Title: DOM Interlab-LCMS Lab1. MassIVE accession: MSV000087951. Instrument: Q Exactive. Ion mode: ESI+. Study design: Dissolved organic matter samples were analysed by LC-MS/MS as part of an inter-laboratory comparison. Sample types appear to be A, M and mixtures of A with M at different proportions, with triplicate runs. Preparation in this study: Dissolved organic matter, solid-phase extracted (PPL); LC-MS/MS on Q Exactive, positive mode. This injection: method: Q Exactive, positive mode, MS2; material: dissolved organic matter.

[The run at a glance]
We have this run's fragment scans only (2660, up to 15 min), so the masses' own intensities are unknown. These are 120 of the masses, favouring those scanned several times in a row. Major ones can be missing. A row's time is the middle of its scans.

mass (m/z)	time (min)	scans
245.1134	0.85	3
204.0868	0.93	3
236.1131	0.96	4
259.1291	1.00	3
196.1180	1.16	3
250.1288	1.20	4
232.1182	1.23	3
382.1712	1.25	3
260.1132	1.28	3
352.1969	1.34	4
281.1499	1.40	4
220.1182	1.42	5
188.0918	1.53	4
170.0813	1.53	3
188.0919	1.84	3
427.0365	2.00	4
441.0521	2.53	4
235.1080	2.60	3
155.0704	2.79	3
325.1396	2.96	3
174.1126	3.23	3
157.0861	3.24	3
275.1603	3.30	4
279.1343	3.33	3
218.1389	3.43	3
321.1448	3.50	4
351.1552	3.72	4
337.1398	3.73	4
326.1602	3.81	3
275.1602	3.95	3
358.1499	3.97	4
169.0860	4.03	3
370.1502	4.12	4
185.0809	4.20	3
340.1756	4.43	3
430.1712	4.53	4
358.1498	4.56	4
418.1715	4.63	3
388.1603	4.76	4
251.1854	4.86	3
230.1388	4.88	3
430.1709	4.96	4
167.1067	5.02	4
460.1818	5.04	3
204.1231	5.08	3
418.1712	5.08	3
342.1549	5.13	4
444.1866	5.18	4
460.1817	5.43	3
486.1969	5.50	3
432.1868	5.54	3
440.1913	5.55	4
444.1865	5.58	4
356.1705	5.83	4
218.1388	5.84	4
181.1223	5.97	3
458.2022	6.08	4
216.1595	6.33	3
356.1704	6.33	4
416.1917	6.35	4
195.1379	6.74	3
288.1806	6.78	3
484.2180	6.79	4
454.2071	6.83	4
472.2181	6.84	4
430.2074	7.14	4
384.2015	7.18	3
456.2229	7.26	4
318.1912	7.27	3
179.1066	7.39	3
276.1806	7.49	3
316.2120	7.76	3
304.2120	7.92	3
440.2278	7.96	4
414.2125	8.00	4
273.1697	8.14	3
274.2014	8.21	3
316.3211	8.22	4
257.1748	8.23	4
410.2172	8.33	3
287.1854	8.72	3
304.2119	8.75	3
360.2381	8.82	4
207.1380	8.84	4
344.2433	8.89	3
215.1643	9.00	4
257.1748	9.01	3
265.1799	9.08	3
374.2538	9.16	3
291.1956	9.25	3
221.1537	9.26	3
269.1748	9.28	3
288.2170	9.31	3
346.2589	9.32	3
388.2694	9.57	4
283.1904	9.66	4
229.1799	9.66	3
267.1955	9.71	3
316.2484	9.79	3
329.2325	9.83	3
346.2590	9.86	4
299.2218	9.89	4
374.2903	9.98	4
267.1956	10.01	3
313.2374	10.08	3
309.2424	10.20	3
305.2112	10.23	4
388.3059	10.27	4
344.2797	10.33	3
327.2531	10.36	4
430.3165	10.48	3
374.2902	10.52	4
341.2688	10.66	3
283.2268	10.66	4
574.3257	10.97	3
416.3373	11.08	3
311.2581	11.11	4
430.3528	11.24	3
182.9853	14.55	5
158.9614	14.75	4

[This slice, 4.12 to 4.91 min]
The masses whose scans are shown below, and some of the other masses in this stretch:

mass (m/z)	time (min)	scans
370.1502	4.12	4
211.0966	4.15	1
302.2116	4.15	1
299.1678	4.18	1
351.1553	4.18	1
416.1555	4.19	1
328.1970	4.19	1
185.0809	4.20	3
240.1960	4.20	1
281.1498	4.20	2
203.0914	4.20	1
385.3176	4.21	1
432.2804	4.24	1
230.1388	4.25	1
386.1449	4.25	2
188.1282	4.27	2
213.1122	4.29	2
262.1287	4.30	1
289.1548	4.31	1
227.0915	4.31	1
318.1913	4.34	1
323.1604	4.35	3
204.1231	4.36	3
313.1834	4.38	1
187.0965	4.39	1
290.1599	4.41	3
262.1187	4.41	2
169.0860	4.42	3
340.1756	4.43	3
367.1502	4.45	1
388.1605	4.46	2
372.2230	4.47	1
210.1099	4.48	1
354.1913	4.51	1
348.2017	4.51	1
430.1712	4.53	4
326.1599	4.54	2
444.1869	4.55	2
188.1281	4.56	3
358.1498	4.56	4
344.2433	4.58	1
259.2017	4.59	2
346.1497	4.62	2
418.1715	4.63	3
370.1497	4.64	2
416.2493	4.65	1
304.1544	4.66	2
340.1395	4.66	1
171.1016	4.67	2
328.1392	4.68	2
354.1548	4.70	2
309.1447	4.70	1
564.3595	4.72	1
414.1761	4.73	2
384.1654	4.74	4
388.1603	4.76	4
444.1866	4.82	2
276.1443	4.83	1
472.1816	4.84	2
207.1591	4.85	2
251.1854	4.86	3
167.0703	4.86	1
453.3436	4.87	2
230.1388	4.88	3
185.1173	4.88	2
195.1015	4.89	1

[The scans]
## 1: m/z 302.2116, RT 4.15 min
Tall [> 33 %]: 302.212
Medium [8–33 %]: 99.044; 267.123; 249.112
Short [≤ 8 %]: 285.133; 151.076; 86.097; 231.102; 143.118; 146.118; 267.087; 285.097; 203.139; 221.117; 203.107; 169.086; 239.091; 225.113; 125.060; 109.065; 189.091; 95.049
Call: By mass alone: 151.076 C9H11O2+, 146.118 C7H16NO2+, 125.060 C7H9O2+, 99.044 C5H7O2+, 86.097 C5H12N+. Formula: undetermined. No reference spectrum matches.

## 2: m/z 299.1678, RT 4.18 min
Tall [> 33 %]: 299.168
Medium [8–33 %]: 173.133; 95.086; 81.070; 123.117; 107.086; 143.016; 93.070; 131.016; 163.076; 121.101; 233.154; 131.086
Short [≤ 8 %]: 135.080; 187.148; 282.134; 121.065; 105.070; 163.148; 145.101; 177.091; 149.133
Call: Assigned product ions: 173.133 C13H17+, 95.086 C7H11+, 81.070 C6H9+. Best ion formula, uncertain: C16H27O3S+.

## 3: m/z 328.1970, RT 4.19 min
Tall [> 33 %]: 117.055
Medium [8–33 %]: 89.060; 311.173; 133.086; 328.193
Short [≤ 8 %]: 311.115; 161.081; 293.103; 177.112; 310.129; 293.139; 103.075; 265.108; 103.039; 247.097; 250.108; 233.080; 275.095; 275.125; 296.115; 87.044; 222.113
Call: Fragment formulas: 161.081 C7H13O4+, 133.086 C6H13O3+, 117.055 C5H9O3+, 89.060 C4H9O2+. [M+NH4]+ of C13H26O8; a weak lead is COC(=O)COCCOCCOCCOCCOCCO or something close to it.
Ranked candidates for C13H26O8 [M+NH4]+:
- COC(=O)COCCOCCOCCOCCOCCO (0.24)
- none of these (0.76)

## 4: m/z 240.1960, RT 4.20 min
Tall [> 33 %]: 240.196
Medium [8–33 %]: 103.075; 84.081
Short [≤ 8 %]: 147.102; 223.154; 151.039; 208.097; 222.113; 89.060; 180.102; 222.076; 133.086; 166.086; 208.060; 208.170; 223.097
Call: Assigned ions: 103.075 C5H11O2+, 84.081 C5H10N+. Best ion formula, uncertain: C14H26NO2+.
Ranked candidates for C14H25NO2 [M+H]+:
- methyl 2-cyclohexyl-2-piperidin-2-ylacetate, COC(=O)C(C1CCCCC1)C1CCCCN1 (0.18)
- none of these (0.82)

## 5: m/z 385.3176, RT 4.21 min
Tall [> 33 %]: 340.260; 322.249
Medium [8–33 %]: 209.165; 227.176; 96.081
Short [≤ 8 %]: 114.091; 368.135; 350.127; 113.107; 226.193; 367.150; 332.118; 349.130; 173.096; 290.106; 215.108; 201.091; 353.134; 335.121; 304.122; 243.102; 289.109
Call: Precursor loses C2H7N to 340.260. By mass alone: 114.091 C6H12NO+, 96.081 C6H10N+. Formula candidates: C20H41N4O3+, score 0.31. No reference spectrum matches.

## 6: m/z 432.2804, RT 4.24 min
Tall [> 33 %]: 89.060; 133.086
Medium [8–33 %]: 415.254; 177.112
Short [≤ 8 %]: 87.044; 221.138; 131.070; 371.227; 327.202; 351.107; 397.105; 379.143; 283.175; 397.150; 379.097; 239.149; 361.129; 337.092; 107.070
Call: Precursor loses NH3 to 415.254. Peaks explained: 415.254 C18H39O10+, 177.112 C8H17O4+, 133.086 C6H13O3+, 89.060 C4H9O2+. Likely Nonaethylene glycol, OCCOCCOCCOCCOCCOCCOCCOCCOCCO (C18H38O10, [M+NH4]+). Likely class: Organooxygen compounds.
Ranked candidates for C18H38O10 [M+NH4]+:
- Nonaethylene glycol, OCCOCCOCCOCCOCCOCCOCCOCCOCCO (0.88)
- none of these (0.12)

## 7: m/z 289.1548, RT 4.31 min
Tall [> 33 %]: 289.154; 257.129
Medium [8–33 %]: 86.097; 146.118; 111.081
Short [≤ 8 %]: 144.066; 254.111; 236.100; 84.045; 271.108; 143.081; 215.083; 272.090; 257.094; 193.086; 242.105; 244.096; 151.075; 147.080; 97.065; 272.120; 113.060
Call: Precursor loses CH4O to 257.129. Fragments: 257.129 C15H17N2O2+, 146.118 C7H16NO2+, 111.081 C7H11O+, 86.097 C5H12N+. Ion C16H21N2O3+, likely [M+H]+ of C16H20N2O3; structure open.

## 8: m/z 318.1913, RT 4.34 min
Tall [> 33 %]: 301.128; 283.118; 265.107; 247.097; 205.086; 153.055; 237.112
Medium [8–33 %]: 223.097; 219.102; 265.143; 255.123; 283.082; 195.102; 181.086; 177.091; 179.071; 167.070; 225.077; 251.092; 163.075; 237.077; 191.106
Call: Likely calcium adduct ion: CaC10H31N4O3Na+.

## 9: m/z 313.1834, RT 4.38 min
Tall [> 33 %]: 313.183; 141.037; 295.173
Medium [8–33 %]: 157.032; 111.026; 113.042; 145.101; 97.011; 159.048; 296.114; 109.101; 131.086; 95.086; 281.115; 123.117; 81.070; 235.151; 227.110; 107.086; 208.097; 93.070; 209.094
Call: Precursor loses H2O to 295.173. Best ion formula, uncertain: C17H29O3S+. This scan alone may not settle the call.

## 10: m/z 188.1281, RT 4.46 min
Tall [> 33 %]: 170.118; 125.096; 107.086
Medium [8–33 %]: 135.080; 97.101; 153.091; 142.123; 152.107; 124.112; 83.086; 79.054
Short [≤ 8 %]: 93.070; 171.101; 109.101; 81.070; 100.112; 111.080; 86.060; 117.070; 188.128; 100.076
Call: Precursor loses H2O to 170.118, H2O + NH3 to 153.091, 2 H2O to 152.107, CH2O2 to 142.123. Fragment formulas: 170.118 C9H16NO2+, 135.080 C9H11O+, 125.096 C8H13O+, 107.086 C8H11+. [M+H]+ of C9H17NO3; best candidate, uncertain: 9-amino-9-oxononanoic acid, NC(=O)CCCCCCCC(=O)O. Likely class: Fatty Acyls.
Ranked candidates for C9H17NO3 [M+H]+:
- 9-amino-9-oxononanoic acid, NC(=O)CCCCCCCC(=O)O (0.53)
- 8-amino-7-oxononanoic acid, CC(N)C(=O)CCCCCC(=O)O (0.07)
- 8-amino-2-methyl-8-oxooctanoic acid, CC(CCCCCC(N)=O)C(=O)O (0.05)
- none of these (0.35)

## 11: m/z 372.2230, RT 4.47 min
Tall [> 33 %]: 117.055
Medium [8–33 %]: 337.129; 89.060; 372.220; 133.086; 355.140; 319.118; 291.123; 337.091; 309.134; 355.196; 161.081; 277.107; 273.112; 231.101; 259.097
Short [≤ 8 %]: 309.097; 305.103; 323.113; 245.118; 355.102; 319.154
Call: Precursor loses NH3 to 355.196. Peaks explained: 355.196 C15H31O9+, 161.081 C7H13O4+, 133.086 C6H13O3+, 117.055 C5H9O3+, 89.060 C4H9O2+. [M+NH4]+ of C15H30O9; a weak lead is COC(=O)COCCOCCOCCOCCOCCOCCO or something close to it. Likely class: Carboxylic acids and derivatives.
Ranked candidates for C15H30O9 [M+NH4]+:
- COC(=O)COCCOCCOCCOCCOCCOCCO (0.17)
- O=C(O)CCOCCOCCOCCOCCOCCOCCO (0.04)
- none of these (0.79)

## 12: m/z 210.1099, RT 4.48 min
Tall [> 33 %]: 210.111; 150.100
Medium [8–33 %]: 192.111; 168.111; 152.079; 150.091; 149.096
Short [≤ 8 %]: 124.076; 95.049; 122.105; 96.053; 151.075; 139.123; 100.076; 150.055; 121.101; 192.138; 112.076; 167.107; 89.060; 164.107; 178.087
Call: Elutes with scan 10, and the two masses fit one molecule, C9H17NO3, as [M+H]+ there and [M+Na]+ here. That would make the ion C9H17NNaO3+.

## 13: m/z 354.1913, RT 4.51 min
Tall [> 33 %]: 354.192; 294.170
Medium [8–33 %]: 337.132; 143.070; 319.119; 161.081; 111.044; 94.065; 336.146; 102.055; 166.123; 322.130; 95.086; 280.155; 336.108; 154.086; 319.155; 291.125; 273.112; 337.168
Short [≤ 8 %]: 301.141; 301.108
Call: Precursor loses C2H4O2 to 294.170. Best ion formula, uncertain: C18H28NO6+. This scan alone may not settle the call.

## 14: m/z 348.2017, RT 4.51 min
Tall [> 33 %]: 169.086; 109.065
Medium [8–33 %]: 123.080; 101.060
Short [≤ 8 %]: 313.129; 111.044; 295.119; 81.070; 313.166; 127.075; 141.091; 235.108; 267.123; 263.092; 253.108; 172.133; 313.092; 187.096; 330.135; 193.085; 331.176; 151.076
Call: Assigned product ions: 169.086 C9H13O3+, 123.080 C8H11O+, 109.065 C7H9O+, 101.060 C5H9O2+. Ion C16H30NO7+, likely [M+NH4]+ of C16H26O7; structure open.

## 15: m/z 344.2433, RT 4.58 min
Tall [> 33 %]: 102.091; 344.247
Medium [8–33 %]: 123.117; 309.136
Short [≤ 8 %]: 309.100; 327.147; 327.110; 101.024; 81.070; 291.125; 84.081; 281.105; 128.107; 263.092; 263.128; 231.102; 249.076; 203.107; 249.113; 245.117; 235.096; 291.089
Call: By mass alone: 123.117 C9H15+, 102.091 C5H12NO+, 101.024 C4H5O3+, 81.070 C6H9+. Formula candidates: C18H34NO5+, score 0.35. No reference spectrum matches.

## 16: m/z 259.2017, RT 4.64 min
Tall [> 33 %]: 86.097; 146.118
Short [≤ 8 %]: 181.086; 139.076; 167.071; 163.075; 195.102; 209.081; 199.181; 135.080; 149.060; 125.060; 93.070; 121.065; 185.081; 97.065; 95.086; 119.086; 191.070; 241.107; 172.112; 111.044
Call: Peaks explained: 146.118 C7H16NO2+, 139.076 C8H11O2+, 86.097 C5H12N+. Likely Leu-leu-ome, COC(=O)C(CC(C)C)NC(=O)C(N)CC(C)C or a close isomer (C13H26N2O3, [M+H]+). Likely class: Carboxylic acids and derivatives.
Ranked candidates for C13H26N2O3 [M+H]+:
- Leu-leu-ome, COC(=O)C(CC(C)C)NC(=O)C(N)CC(C)C (0.50)
- none of these (0.50)

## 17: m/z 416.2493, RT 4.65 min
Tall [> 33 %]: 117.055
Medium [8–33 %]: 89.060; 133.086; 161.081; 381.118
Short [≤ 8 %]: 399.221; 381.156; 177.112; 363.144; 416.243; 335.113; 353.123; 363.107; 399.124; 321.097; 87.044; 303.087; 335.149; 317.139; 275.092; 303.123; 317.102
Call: Assigned ions: 133.086 C6H13O3+, 117.055 C5H9O3+, 89.060 C4H9O2+. [M+NH4]+ of C17H34O10; a weak lead is COC(=O)COCCOCCOCCOCCOCCOCCOCCO or something close to it. Likely class: Carboxylic acids and derivatives.
Ranked candidates for C17H34O10 [M+NH4]+:
- COC(=O)COCCOCCOCCOCCOCCOCCOCCO (0.38)
- none of these (0.62)

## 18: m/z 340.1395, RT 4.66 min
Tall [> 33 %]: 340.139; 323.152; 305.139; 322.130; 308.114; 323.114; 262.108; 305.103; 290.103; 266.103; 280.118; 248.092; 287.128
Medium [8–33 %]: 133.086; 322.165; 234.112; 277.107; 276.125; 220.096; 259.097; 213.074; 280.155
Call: Precursor loses H2O to 322.130, CH4O to 308.114, H2O + NH3 to 305.103, C2H4O2 to 280.118. Ion formula C16H22NO7+; adduct and structure open.

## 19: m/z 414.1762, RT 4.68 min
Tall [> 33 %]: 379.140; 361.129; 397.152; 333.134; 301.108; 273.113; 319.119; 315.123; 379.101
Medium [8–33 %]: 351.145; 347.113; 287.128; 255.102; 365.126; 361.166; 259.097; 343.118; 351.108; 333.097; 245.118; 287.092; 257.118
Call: Fragments: 379.140 C19H23O8+, 361.129 C19H21O7+, 333.134 C18H21O6+, 301.108 C17H17O5+. Ion C19H28NO9+, likely [M+NH4]+ of C19H24O9; structure open.

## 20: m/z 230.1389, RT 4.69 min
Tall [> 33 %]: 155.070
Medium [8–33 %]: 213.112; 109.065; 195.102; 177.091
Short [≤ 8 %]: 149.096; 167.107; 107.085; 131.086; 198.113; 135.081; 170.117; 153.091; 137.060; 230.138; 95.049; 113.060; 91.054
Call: Fragments: 213.112 C11H17O4+, 155.070 C8H11O3+. Ion formula C11H20NO4+; adduct and structure open.

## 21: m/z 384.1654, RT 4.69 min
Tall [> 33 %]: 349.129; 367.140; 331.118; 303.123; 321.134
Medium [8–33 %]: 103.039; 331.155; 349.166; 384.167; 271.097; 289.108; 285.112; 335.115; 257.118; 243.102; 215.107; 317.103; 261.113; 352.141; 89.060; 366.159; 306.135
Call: Fragments: 367.140 C18H23O8+, 349.129 C18H21O7+. Ion C18H26NO8+, likely [M+NH4]+ of C18H22O8; structure open.

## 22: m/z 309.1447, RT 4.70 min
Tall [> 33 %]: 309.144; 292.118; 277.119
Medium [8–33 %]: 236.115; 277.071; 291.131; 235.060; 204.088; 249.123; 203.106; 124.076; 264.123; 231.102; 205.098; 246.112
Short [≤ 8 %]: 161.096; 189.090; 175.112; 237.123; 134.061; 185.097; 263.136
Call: Assigned ions: 292.118 C15H18NO5+, 277.119 C14H17N2O4+, 264.123 C14H18NO4+, 235.060 C12H11O5+, 203.106 C13H15O2+, 124.076 C7H10NO+. Ion formula C15H21N2O5+; adduct and structure open.

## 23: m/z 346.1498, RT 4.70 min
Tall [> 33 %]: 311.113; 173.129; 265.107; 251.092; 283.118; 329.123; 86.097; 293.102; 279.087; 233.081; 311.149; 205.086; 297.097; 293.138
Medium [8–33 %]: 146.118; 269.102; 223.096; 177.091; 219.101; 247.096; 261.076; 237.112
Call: Assigned product ions: 311.113 C15H19O7+, 265.107 C14H17O5+, 251.092 C13H15O5+. Ion formula C15H24NO8+; adduct and structure open.

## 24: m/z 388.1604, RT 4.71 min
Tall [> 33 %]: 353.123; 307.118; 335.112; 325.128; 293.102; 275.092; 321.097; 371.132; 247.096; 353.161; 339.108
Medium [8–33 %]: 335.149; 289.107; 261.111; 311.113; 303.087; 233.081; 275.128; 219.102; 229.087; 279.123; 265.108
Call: Fragment formulas: 353.123 C17H21O8+, 335.112 C17H19O7+, 325.128 C16H21O7+, 307.118 C16H19O6+. Ion formula C17H26NO9+; adduct and structure open. Likely class: Prenol lipids.

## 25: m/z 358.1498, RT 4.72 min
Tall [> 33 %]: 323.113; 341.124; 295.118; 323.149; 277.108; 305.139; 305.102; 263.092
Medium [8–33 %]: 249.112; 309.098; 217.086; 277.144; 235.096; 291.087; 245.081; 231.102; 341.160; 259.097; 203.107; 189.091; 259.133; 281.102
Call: Peaks explained: 341.124 C16H21O8+, 323.113 C16H19O7+, 295.118 C15H19O6+. Ion formula C16H24NO8+; adduct and structure open.

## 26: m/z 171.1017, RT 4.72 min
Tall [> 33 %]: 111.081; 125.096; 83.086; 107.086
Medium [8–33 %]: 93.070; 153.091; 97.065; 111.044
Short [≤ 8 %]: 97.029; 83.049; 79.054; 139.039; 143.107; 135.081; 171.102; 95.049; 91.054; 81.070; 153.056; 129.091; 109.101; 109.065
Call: Ion formula C9H15O3+; adduct and structure open. Likely class: Lactones.

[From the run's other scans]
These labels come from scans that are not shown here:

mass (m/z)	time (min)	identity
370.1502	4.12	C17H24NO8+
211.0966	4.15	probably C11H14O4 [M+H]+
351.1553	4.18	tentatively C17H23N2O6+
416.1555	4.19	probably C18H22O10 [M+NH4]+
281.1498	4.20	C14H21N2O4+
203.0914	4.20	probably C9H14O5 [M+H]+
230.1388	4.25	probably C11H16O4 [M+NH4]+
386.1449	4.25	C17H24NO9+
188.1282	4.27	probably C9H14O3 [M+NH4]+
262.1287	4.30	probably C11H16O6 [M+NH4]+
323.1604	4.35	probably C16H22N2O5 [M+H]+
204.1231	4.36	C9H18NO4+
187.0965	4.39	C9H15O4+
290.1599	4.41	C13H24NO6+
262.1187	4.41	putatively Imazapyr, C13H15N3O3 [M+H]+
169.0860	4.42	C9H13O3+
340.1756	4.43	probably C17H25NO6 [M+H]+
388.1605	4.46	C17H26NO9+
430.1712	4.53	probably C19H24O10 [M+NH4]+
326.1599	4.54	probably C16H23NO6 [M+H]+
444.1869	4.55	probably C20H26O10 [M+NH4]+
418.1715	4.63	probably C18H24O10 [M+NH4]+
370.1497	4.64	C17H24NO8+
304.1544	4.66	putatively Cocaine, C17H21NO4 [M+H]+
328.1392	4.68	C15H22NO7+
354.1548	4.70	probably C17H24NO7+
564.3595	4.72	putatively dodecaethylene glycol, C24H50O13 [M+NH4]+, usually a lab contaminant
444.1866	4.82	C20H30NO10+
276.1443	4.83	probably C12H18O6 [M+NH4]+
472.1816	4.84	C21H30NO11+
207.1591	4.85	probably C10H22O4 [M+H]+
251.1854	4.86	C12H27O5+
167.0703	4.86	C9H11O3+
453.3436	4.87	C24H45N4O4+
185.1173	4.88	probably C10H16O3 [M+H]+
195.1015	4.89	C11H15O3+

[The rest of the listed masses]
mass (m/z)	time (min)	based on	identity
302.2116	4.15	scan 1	no label
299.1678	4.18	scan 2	tentatively C16H27O3S+
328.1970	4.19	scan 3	tentatively COC(=O)COCCOCCOCCOCCOCCO or an isomer, C13H26O8 [M+NH4]+, usually a lab contaminant
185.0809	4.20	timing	probably [M+H-H2O]+ of the molecule that gives 203.0914 (C9H14O5)
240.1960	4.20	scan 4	tentatively C14H26NO2+
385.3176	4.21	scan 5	no label
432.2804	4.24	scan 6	likely Nonaethylene glycol, C18H38O10 [M+NH4]+, usually a lab contaminant
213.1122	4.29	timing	probably [M+H]+ of the molecule that gives 230.1388 (C11H16O4)
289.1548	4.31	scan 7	probably C16H20N2O3 [M+H]+
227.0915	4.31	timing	probably [M+H-H2O]+ of the molecule that gives 262.1287 (C11H16O6)
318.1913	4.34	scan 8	probably a calcium adduct ion
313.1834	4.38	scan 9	tentatively C17H29O3S+
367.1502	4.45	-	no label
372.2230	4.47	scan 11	tentatively COC(=O)COCCOCCOCCOCCOCCOCCO or an isomer, C15H30O9 [M+NH4]+, usually a lab contaminant
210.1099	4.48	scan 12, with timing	probably [M+Na]+ of the molecule that gives 188.1281 (tentatively 9-amino-9-oxononanoic acid)
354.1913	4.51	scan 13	tentatively C18H28NO6+
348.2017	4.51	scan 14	probably C16H26O7 [M+NH4]+
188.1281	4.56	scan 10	tentatively 9-amino-9-oxononanoic acid, C9H17NO3 [M+H]+
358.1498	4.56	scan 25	C16H24NO8+
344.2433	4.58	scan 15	no label
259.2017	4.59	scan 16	likely Leu-leu-ome or an isomer, C13H26N2O3 [M+H]+
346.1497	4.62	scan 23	C15H24NO8+
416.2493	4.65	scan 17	tentatively COC(=O)COCCOCCOCCOCCOCCOCCOCCO or an isomer, C17H34O10 [M+NH4]+, usually a lab contaminant
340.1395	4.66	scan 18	C16H22NO7+
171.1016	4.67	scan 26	C9H15O3+
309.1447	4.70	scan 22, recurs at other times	C15H21N2O5+ (perhaps background, or a peak's tail)
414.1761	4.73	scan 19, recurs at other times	probably C19H24O9 [M+NH4]+ (perhaps background, or a peak's tail)
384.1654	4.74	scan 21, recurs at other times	probably C18H22O8 [M+NH4]+ (perhaps background, or a peak's tail)
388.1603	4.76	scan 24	C17H26NO9+
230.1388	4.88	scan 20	C11H20NO4+

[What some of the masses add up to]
- At 4.20 min, 2 masses probably come from one molecule, C9H14O5: 203.0914 [M+H]+ and 185.0809 [M+H-H2O]+.
- At 4.25 min, 2 masses probably come from one molecule, C11H16O4: 230.1388 [M+NH4]+ and 213.1122 [M+H]+.
- At 4.30 min, 2 masses probably come from one molecule, C11H16O6: 262.1287 [M+NH4]+ and 227.0915 [M+H-H2O]+.
- At 4.56 min, 2 masses probably come from one molecule, tentatively 9-amino-9-oxononanoic acid (C9H17NO3): 188.1281 [M+H]+ and 210.1099 [M+Na]+.